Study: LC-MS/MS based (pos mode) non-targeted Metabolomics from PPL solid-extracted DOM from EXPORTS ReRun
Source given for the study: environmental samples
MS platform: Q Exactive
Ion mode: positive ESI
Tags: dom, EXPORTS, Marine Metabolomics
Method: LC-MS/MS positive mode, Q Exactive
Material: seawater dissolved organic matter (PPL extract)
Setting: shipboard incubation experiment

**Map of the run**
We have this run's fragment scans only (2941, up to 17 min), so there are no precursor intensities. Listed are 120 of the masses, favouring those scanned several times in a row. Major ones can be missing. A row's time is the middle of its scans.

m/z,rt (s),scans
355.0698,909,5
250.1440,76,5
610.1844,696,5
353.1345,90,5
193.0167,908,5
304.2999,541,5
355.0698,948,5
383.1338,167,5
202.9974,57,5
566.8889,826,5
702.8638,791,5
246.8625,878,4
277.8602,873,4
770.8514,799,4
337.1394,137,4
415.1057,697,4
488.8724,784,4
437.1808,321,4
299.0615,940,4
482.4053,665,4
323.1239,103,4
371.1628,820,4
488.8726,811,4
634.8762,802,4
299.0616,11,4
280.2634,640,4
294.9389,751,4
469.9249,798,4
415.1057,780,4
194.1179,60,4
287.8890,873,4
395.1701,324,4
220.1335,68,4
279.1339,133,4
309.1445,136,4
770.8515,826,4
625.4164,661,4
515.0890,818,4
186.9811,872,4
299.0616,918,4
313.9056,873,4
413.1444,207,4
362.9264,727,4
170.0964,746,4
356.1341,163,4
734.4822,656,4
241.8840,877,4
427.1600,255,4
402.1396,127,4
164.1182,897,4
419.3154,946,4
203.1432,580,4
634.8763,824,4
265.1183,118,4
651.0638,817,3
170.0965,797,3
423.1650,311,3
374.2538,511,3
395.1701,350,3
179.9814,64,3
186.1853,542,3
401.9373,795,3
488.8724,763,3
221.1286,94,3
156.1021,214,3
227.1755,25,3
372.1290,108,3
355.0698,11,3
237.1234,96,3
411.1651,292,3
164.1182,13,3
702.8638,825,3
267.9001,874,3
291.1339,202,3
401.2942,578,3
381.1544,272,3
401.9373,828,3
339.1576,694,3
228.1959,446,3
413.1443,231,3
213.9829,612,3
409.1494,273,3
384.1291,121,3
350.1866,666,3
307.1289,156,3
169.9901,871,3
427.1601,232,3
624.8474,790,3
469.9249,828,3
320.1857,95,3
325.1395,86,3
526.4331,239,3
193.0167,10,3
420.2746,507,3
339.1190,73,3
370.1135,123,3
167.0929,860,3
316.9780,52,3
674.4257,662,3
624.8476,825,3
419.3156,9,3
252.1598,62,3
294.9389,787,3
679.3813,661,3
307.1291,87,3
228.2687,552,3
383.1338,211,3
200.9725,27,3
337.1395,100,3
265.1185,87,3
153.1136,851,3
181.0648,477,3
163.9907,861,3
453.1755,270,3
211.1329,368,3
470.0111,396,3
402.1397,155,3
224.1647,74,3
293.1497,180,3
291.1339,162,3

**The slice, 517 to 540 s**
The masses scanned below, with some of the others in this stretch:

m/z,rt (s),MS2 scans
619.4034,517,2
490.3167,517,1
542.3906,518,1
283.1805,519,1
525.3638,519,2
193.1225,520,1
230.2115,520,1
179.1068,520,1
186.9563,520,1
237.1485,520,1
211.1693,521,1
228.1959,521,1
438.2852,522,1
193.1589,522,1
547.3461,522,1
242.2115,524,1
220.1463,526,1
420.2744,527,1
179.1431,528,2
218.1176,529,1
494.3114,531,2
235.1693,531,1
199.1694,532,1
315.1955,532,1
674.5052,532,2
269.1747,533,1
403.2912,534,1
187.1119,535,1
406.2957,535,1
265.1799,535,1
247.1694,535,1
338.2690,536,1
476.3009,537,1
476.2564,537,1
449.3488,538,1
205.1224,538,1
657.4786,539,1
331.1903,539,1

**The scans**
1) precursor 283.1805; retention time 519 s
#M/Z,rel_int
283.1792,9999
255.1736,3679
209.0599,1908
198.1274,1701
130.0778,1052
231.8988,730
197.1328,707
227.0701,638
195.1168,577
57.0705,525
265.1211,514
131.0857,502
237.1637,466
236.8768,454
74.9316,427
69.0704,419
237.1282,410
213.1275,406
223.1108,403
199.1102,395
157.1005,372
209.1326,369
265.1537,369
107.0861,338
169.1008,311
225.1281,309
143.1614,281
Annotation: Low-mass fragments fit 131.0857 C10H11+, 107.0861 C8H11+, 69.0704 C5H9+. No confident formula. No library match.

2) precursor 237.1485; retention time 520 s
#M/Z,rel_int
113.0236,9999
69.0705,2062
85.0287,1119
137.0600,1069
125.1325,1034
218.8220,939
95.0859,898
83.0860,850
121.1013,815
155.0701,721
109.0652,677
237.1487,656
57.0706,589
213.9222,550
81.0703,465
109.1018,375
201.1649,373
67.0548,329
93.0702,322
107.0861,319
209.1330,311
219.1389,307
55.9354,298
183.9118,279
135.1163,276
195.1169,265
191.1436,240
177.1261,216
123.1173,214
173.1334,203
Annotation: Ion formula C14H21O3+; adduct and structure open.
Peaks:
  57.0706 C4H9+
  69.0705 C5H9+
  81.0703 C6H9+
  83.0860 C6H11+
  85.0287 C4H5O2+
  95.0859 C7H11+
  109.0652 C7H9O+
  113.0236 C5H5O3+
  121.1013 C9H13+
  125.1325 C9H17+
  137.0600 C8H9O2+
  155.0701 C8H11O3+
  237.1487 C14H21O3+ precursor

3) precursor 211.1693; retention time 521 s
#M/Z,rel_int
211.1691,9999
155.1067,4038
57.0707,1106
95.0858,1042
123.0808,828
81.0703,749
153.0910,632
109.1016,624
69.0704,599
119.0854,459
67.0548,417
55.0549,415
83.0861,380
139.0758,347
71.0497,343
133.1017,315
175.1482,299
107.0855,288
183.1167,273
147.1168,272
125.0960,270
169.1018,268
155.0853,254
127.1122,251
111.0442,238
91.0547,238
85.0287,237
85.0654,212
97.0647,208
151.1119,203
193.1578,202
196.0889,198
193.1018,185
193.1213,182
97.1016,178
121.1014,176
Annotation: Likely formula C13H22O2 ([M+H]+, ion C13H23O2+).
Peaks:
  55.0549 C4H7+
  57.0707 C4H9+
  67.0548 C5H7+
  69.0704 C5H9+
  71.0497 C4H7O+
  81.0703 C6H9+
  83.0861 C6H11+
  85.0287 C4H5O2+
  85.0654 C5H9O+
  91.0547 C7H7+
  95.0858 C7H11+
  97.0647 C6H9O+
  97.1016 C7H13+
  107.0855 C8H11+
  109.1016 C8H13+
  111.0442 C6H7O2+
  121.1014 C9H13+
  123.0808 C8H11O+
  125.0960 C8H13O+
  127.1122 C8H15O+
  133.1017 C10H13+
  139.0758 C8H11O2+
  147.1168 C11H15+
  151.1119 C10H15O+
  153.0910 C9H13O2+
  155.1067 C9H15O2+
  175.1482 C13H19+
  211.1691 C13H23O2+ precursor

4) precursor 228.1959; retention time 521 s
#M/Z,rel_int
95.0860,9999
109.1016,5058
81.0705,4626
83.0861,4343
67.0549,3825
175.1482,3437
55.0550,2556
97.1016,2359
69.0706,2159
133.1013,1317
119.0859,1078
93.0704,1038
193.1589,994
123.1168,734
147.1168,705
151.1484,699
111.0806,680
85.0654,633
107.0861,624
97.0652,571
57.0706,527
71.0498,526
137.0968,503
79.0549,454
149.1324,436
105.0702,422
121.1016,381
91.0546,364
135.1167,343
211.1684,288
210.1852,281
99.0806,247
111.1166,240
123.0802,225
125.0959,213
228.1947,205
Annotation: Elutes with scan 3, and the two masses fit one molecule, C13H22O2, as [M+H]+ there and [M+NH4]+ here. That would make the ion C13H26NO2+.
Peaks:
  55.0550 C4H7+
  57.0706 C4H9+
  67.0549 C5H7+
  69.0706 C5H9+
  71.0498 C4H7O+
  79.0549 C6H7+
  81.0705 C6H9+
  83.0861 C6H11+
  85.0654 C5H9O+
  93.0704 C7H9+
  95.0860 C7H11+
  97.0652 C6H9O+
  97.1016 C7H13+
  105.0702 C8H9+
  107.0861 C8H11+
  109.1016 C8H13+
  111.0806 C7H11O+
  119.0859 C9H11+
  123.1168 C9H15+
  133.1013 C10H13+
  147.1168 C11H15+
  149.1324 C11H17+
  151.1484 C11H19+
  175.1482 C13H19+
  193.1589 C13H21O+
  228.1947 C13H26NO2+ precursor

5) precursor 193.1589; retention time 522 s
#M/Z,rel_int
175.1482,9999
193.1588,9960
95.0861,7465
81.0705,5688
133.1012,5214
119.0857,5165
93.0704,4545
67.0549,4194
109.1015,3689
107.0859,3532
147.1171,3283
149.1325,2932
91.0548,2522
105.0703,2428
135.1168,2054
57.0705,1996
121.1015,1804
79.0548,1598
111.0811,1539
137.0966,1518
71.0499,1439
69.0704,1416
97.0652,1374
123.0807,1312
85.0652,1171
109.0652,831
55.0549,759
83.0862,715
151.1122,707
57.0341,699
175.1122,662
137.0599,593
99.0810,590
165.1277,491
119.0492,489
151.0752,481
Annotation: Appears at about the same time as scan 3, and the two masses fit one molecule, C13H22O2, as [M+H]+ there and [M+H-H2O]+ here. The ion is then C13H21O+.
Peaks:
  55.0549 C4H7+
  57.0341 C3H5O+
  57.0705 C4H9+
  67.0549 C5H7+
  69.0704 C5H9+
  71.0499 C4H7O+
  79.0548 C6H7+
  81.0705 C6H9+
  83.0862 C6H11+
  85.0652 C5H9O+
  91.0548 C7H7+
  93.0704 C7H9+
  95.0861 C7H11+
  97.0652 C6H9O+
  99.0810 C6H11O+
  105.0703 C8H9+
  107.0859 C8H11+
  109.0652 C7H9O+
  109.1015 C8H13+
  111.0811 C7H11O+
  119.0857 C9H11+
  121.1015 C9H13+
  123.0807 C8H11O+
  133.1012 C10H13+
  135.1168 C10H15+
  137.0966 C9H13O+
  147.1171 C11H15+
  149.1325 C11H17+
  151.1122 C10H15O+
  165.1277 C11H17O+
  175.1482 C13H19+
  193.1588 C13H21O+ precursor

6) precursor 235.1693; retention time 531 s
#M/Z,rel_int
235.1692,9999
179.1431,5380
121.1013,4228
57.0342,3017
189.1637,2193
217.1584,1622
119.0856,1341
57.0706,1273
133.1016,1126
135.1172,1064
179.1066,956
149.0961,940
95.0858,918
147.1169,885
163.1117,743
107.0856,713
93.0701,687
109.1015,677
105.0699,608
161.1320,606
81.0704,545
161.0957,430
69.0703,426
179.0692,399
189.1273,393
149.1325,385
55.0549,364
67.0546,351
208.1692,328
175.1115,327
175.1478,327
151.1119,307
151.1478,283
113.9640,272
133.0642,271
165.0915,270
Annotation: Likely formula C15H22O2 ([M+H]+, ion C15H23O2+).
Peaks:
  55.0549 C4H7+
  57.0342 C3H5O+
  57.0706 C4H9+
  67.0546 C5H7+
  69.0703 C5H9+
  81.0704 C6H9+
  93.0701 C7H9+
  95.0858 C7H11+
  105.0699 C8H9+
  107.0856 C8H11+
  109.1015 C8H13+
  119.0856 C9H11+
  121.1013 C9H13+
  133.0642 C9H9O+
  133.1016 C10H13+
  135.1172 C10H15+
  147.1169 C11H15+
  149.0961 C10H13O+
  149.1325 C11H17+
  151.1119 C10H15O+
  151.1478 C11H19+
  161.0957 C11H13O+
  161.1320 C12H17+
  163.1117 C11H15O+
  165.0915 C10H13O2+
  175.1115 C12H15O+
  175.1478 C13H19+
  179.1066 C11H15O2+
  179.1431 C12H19O+
  189.1273 C13H17O+
  189.1637 C14H21+
  217.1584 C15H21O+
  235.1692 C15H23O2+ precursor

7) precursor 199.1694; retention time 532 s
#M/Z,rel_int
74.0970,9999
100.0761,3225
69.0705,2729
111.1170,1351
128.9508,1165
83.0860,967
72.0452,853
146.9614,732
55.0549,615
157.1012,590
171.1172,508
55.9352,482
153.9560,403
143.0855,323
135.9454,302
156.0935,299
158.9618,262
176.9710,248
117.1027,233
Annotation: Ion formula C12H23O2+; adduct and structure open. Some main peaks are unassigned, so the spectrum may be mixed.

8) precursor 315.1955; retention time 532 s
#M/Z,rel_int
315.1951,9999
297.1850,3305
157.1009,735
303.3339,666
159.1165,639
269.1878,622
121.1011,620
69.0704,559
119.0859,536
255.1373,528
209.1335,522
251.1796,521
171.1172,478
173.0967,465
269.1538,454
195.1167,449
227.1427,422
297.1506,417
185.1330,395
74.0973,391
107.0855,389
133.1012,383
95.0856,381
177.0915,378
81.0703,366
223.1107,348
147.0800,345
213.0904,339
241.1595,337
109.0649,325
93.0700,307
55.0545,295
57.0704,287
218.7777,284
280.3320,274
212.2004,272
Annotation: Ion formula C20H27O3+; adduct and structure open.
Peaks:
  55.0545 C4H7+
  57.0704 C4H9+
  69.0704 C5H9+
  81.0703 C6H9+
  93.0700 C7H9+
  95.0856 C7H11+
  107.0855 C8H11+
  109.0649 C7H9O+
  119.0859 C9H11+
  121.1011 C9H13+
  133.1012 C10H13+
  147.0800 C10H11O+
  157.1009 C12H13+
  159.1165 C12H15+
  171.1172 C13H15+
  173.0967 C12H13O+
  177.0915 C11H13O2+
  185.1330 C14H17+
  195.1167 C15H15+
  209.1335 C16H17+
  227.1427 C16H19O+
  241.1595 C17H21O+
  251.1796 C19H23+
  269.1538 C18H21O2+
  297.1850 C20H25O2+
  315.1951 C20H27O3+ precursor

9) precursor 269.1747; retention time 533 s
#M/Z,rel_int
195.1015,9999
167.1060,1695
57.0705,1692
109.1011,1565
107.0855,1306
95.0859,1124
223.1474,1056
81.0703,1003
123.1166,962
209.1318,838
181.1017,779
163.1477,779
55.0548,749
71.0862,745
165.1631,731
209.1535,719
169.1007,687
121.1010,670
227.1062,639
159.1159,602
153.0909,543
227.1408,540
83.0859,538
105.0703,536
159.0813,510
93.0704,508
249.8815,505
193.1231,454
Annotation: Likely formula C15H24O4 ([M+H]+, ion C15H25O4+).
Peaks:
  55.0548 C4H7+
  57.0705 C4H9+
  71.0862 C5H11+
  81.0703 C6H9+
  83.0859 C6H11+
  93.0704 C7H9+
  95.0859 C7H11+
  105.0703 C8H9+
  107.0855 C8H11+
  109.1011 C8H13+
  121.1010 C9H13+
  123.1166 C9H15+
  153.0909 C9H13O2+
  163.1477 C12H19+
  169.1007 C13H13+
  181.1017 C14H13+
  193.1231 C12H17O2+
  195.1015 C11H15O3+
  209.1535 C13H21O2+

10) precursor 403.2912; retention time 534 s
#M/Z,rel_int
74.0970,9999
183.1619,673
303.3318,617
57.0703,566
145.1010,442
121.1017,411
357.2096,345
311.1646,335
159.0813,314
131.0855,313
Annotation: Low-mass fragments fit 74.0970 C4H12N+, 57.0703 C4H9+. Ranked ion formulas (unconfirmed): C19H39N4O5+, score 0.45. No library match.

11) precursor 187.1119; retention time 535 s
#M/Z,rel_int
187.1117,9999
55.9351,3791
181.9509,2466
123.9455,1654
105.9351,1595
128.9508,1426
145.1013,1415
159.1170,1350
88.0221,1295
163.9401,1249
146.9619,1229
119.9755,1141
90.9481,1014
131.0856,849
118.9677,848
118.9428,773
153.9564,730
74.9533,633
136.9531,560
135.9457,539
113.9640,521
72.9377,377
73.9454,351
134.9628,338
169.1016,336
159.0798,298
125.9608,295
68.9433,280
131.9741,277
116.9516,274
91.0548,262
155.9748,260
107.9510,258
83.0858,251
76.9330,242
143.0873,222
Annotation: Ion formula C13H15O+; adduct and structure open. This ion alone may not settle the call. Some main peaks are unassigned, so the spectrum may be mixed.

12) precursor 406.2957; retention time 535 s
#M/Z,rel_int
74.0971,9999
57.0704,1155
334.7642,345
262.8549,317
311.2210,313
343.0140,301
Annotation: Ion formula probably C24H40NO4+.
Peaks:
  57.0704 C4H9+
  74.0971 C4H12N+

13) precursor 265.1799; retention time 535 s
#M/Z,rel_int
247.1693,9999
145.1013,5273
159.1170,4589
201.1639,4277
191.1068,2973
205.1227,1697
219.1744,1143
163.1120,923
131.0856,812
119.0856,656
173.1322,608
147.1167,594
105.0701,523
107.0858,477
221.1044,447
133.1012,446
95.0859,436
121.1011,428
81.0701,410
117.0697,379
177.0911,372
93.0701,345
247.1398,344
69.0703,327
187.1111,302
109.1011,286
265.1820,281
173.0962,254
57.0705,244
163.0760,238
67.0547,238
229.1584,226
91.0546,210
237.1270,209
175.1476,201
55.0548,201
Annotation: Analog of parthenolide (C=C1C(=O)OC2C1CCC(C)=CCCC1(C)OC21); mass difference +16.0313, +CH4. Likely C16H24O3, observed as [M+H]+. The formula is firmer than the structure.
Peaks:
  67.0547 C5H7+
  69.0703 C5H9+
  81.0701 C6H9+
  91.0546 C7H7+
  93.0701 C7H9+
  95.0859 C7H11+
  105.0701 C8H9+
  107.0858 C8H11+
  109.1011 C8H13+
  117.0697 C9H9+
  119.0856 C9H11+
  121.1011 C9H13+
  131.0856 C10H11+
  133.1012 C10H13+
  145.1013 C11H13+
  147.1167 C11H15+
  159.1170 C12H15+
  163.1120 C11H15O+
  173.1322 C13H17+
  191.1068 C12H15O2+
  201.1639 C15H21+
  205.1227 C13H17O2+
  219.1744 C15H23O+
  229.1584 C16H21O+
  247.1693 C16H23O2+
  265.1820 C16H25O3+ precursor

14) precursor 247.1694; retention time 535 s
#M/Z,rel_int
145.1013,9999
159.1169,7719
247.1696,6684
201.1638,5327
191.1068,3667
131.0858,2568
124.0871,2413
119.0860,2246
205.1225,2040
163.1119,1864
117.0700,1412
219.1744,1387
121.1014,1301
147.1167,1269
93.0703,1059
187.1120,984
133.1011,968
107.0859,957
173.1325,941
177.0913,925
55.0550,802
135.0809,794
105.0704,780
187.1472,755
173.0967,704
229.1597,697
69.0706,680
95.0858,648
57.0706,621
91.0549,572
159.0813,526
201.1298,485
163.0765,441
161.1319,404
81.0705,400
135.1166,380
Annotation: Appears at about the same time as scan 13, and the two masses fit one molecule, C16H24O3, as [M+H]+ there and [M+H-H2O]+ here. So this ion is probably C16H23O2+.
Peaks:
  55.0550 C4H7+
  57.0706 C4H9+
  69.0706 C5H9+
  91.0549 C7H7+
  93.0703 C7H9+
  95.0858 C7H11+
  105.0704 C8H9+
  107.0859 C8H11+
  117.0700 C9H9+
  119.0860 C9H11+
  121.1014 C9H13+
  131.0858 C10H11+
  133.1011 C10H13+
  135.0809 C9H11O+
  145.1013 C11H13+
  147.1167 C11H15+
  159.0813 C11H11O+
  159.1169 C12H15+
  163.0765 C10H11O2+
  163.1119 C11H15O+
  173.0967 C12H13O+
  173.1325 C13H17+
  177.0913 C11H13O2+
  187.1120 C13H15O+
  191.1068 C12H15O2+
  201.1638 C15H21+
  205.1225 C13H17O2+
  219.1744 C15H23O+
  229.1597 C16H21O+
  247.1696 C16H23O2+ precursor

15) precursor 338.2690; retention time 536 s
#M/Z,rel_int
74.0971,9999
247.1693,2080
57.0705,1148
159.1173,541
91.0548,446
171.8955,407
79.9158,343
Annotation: Ion formula C20H36NO3+; adduct and structure open.
Peaks:
  57.0705 C4H9+
  74.0971 C4H12N+
  91.0548 C7H7+
  159.1173 C12H15+

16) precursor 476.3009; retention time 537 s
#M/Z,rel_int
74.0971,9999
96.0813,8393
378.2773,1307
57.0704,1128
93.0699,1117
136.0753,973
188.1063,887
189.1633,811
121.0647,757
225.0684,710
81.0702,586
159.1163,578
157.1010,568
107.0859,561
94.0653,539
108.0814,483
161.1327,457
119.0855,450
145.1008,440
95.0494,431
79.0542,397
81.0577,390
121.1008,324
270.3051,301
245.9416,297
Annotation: Ion formula probably C27H42NO6+.
Peaks:
  57.0704 C4H9+
  74.0971 C4H12N+
  81.0702 C6H9+
  93.0699 C7H9+
  94.0653 C6H8N+
  95.0494 C6H7O+
  96.0813 C6H10N+
  107.0859 C8H11+
  108.0814 C7H10N+
  119.0855 C9H11+
  121.0647 C8H9O+
  136.0753 C8H10NO+
  145.1008 C11H13+
  157.1010 C12H13+
  159.1163 C12H15+
  161.1327 C12H17+
  378.2773 C23H38O4+•
Structure candidates for C27H38O6 [M+NH4]+, most likely first:
  0.13 prednisolone tebutate, CC(C)(C)CC(=O)OCC(=O)C1(O)CCC2C3CCC4=CC(=O)C=CC4(C)C3C(O)CC21C
  0.87 other

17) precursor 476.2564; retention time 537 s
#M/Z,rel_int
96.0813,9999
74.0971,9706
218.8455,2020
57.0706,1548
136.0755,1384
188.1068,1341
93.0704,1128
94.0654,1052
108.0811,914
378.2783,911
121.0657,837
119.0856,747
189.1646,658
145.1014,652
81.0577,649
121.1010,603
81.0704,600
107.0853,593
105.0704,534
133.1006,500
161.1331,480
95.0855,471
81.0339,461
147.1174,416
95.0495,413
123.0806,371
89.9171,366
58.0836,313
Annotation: Low-mass fragments fit 145.1014 C11H13+, 121.1010 C9H13+, 119.0856 C9H11+, 108.0811 C7H10N+, 105.0704 C8H9+, 96.0813 C6H10N+, 94.0654 C6H8N+, 93.0704 C7H9+, 81.0704 C6H9+, 74.0971 C4H12N+. No confident formula. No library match.

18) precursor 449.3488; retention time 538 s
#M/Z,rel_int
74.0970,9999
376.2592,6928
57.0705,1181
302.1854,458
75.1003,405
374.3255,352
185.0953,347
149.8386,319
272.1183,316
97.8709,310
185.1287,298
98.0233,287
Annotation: Low-mass fragments fit 74.0970 C4H12N+, 57.0705 C4H9+. No confident formula. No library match.

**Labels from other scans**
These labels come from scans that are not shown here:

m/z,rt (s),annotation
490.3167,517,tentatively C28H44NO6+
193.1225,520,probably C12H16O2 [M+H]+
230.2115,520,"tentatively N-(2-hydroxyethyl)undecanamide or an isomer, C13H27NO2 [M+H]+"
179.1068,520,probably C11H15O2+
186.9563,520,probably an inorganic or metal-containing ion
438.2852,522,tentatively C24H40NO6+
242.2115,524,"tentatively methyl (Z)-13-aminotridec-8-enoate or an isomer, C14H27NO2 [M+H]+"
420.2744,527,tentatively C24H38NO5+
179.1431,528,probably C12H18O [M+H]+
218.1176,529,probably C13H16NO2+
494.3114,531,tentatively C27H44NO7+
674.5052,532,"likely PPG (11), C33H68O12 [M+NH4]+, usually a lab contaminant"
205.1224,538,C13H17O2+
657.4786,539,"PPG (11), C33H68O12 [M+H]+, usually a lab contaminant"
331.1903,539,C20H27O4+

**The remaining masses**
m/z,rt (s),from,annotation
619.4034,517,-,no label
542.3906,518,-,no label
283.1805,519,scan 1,no label
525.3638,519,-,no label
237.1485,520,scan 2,C14H21O3+
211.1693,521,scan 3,probably C13H22O2 [M+H]+
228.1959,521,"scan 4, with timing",probably [M+NH4]+ of the molecule that gives 211.1693 (C13H22O2)
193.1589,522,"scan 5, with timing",probably [M+H-H2O]+ of the molecule that gives 211.1693 (C13H22O2)
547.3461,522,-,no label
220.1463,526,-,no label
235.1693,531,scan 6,probably C15H22O2 [M+H]+
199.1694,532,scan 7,probably C12H23O2+ (the spectrum may be mixed)
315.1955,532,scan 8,C20H27O3+
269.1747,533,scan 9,probably C15H24O4 [M+H]+
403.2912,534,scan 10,no label
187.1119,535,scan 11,probably C13H15O+ (the spectrum may be mixed)
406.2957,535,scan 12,tentatively C24H40NO4+
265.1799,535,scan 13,probably C16H24O3 [M+H]+
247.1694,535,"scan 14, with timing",probably [M+H-H2O]+ of the molecule that gives 265.1799 (C16H24O3)
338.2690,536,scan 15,C20H36NO3+
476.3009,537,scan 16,tentatively C27H42NO6+
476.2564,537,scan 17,no label
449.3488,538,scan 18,no label

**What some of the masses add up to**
- At 521 s, 3 masses probably come from one molecule, C13H22O2: 211.1693 [M+H]+, 228.1959 [M+NH4]+ and 193.1589 [M+H-H2O]+.
- At 535 s, 2 masses probably come from one molecule, C16H24O3: 265.1799 [M+H]+ and 247.1694 [M+H-H2O]+.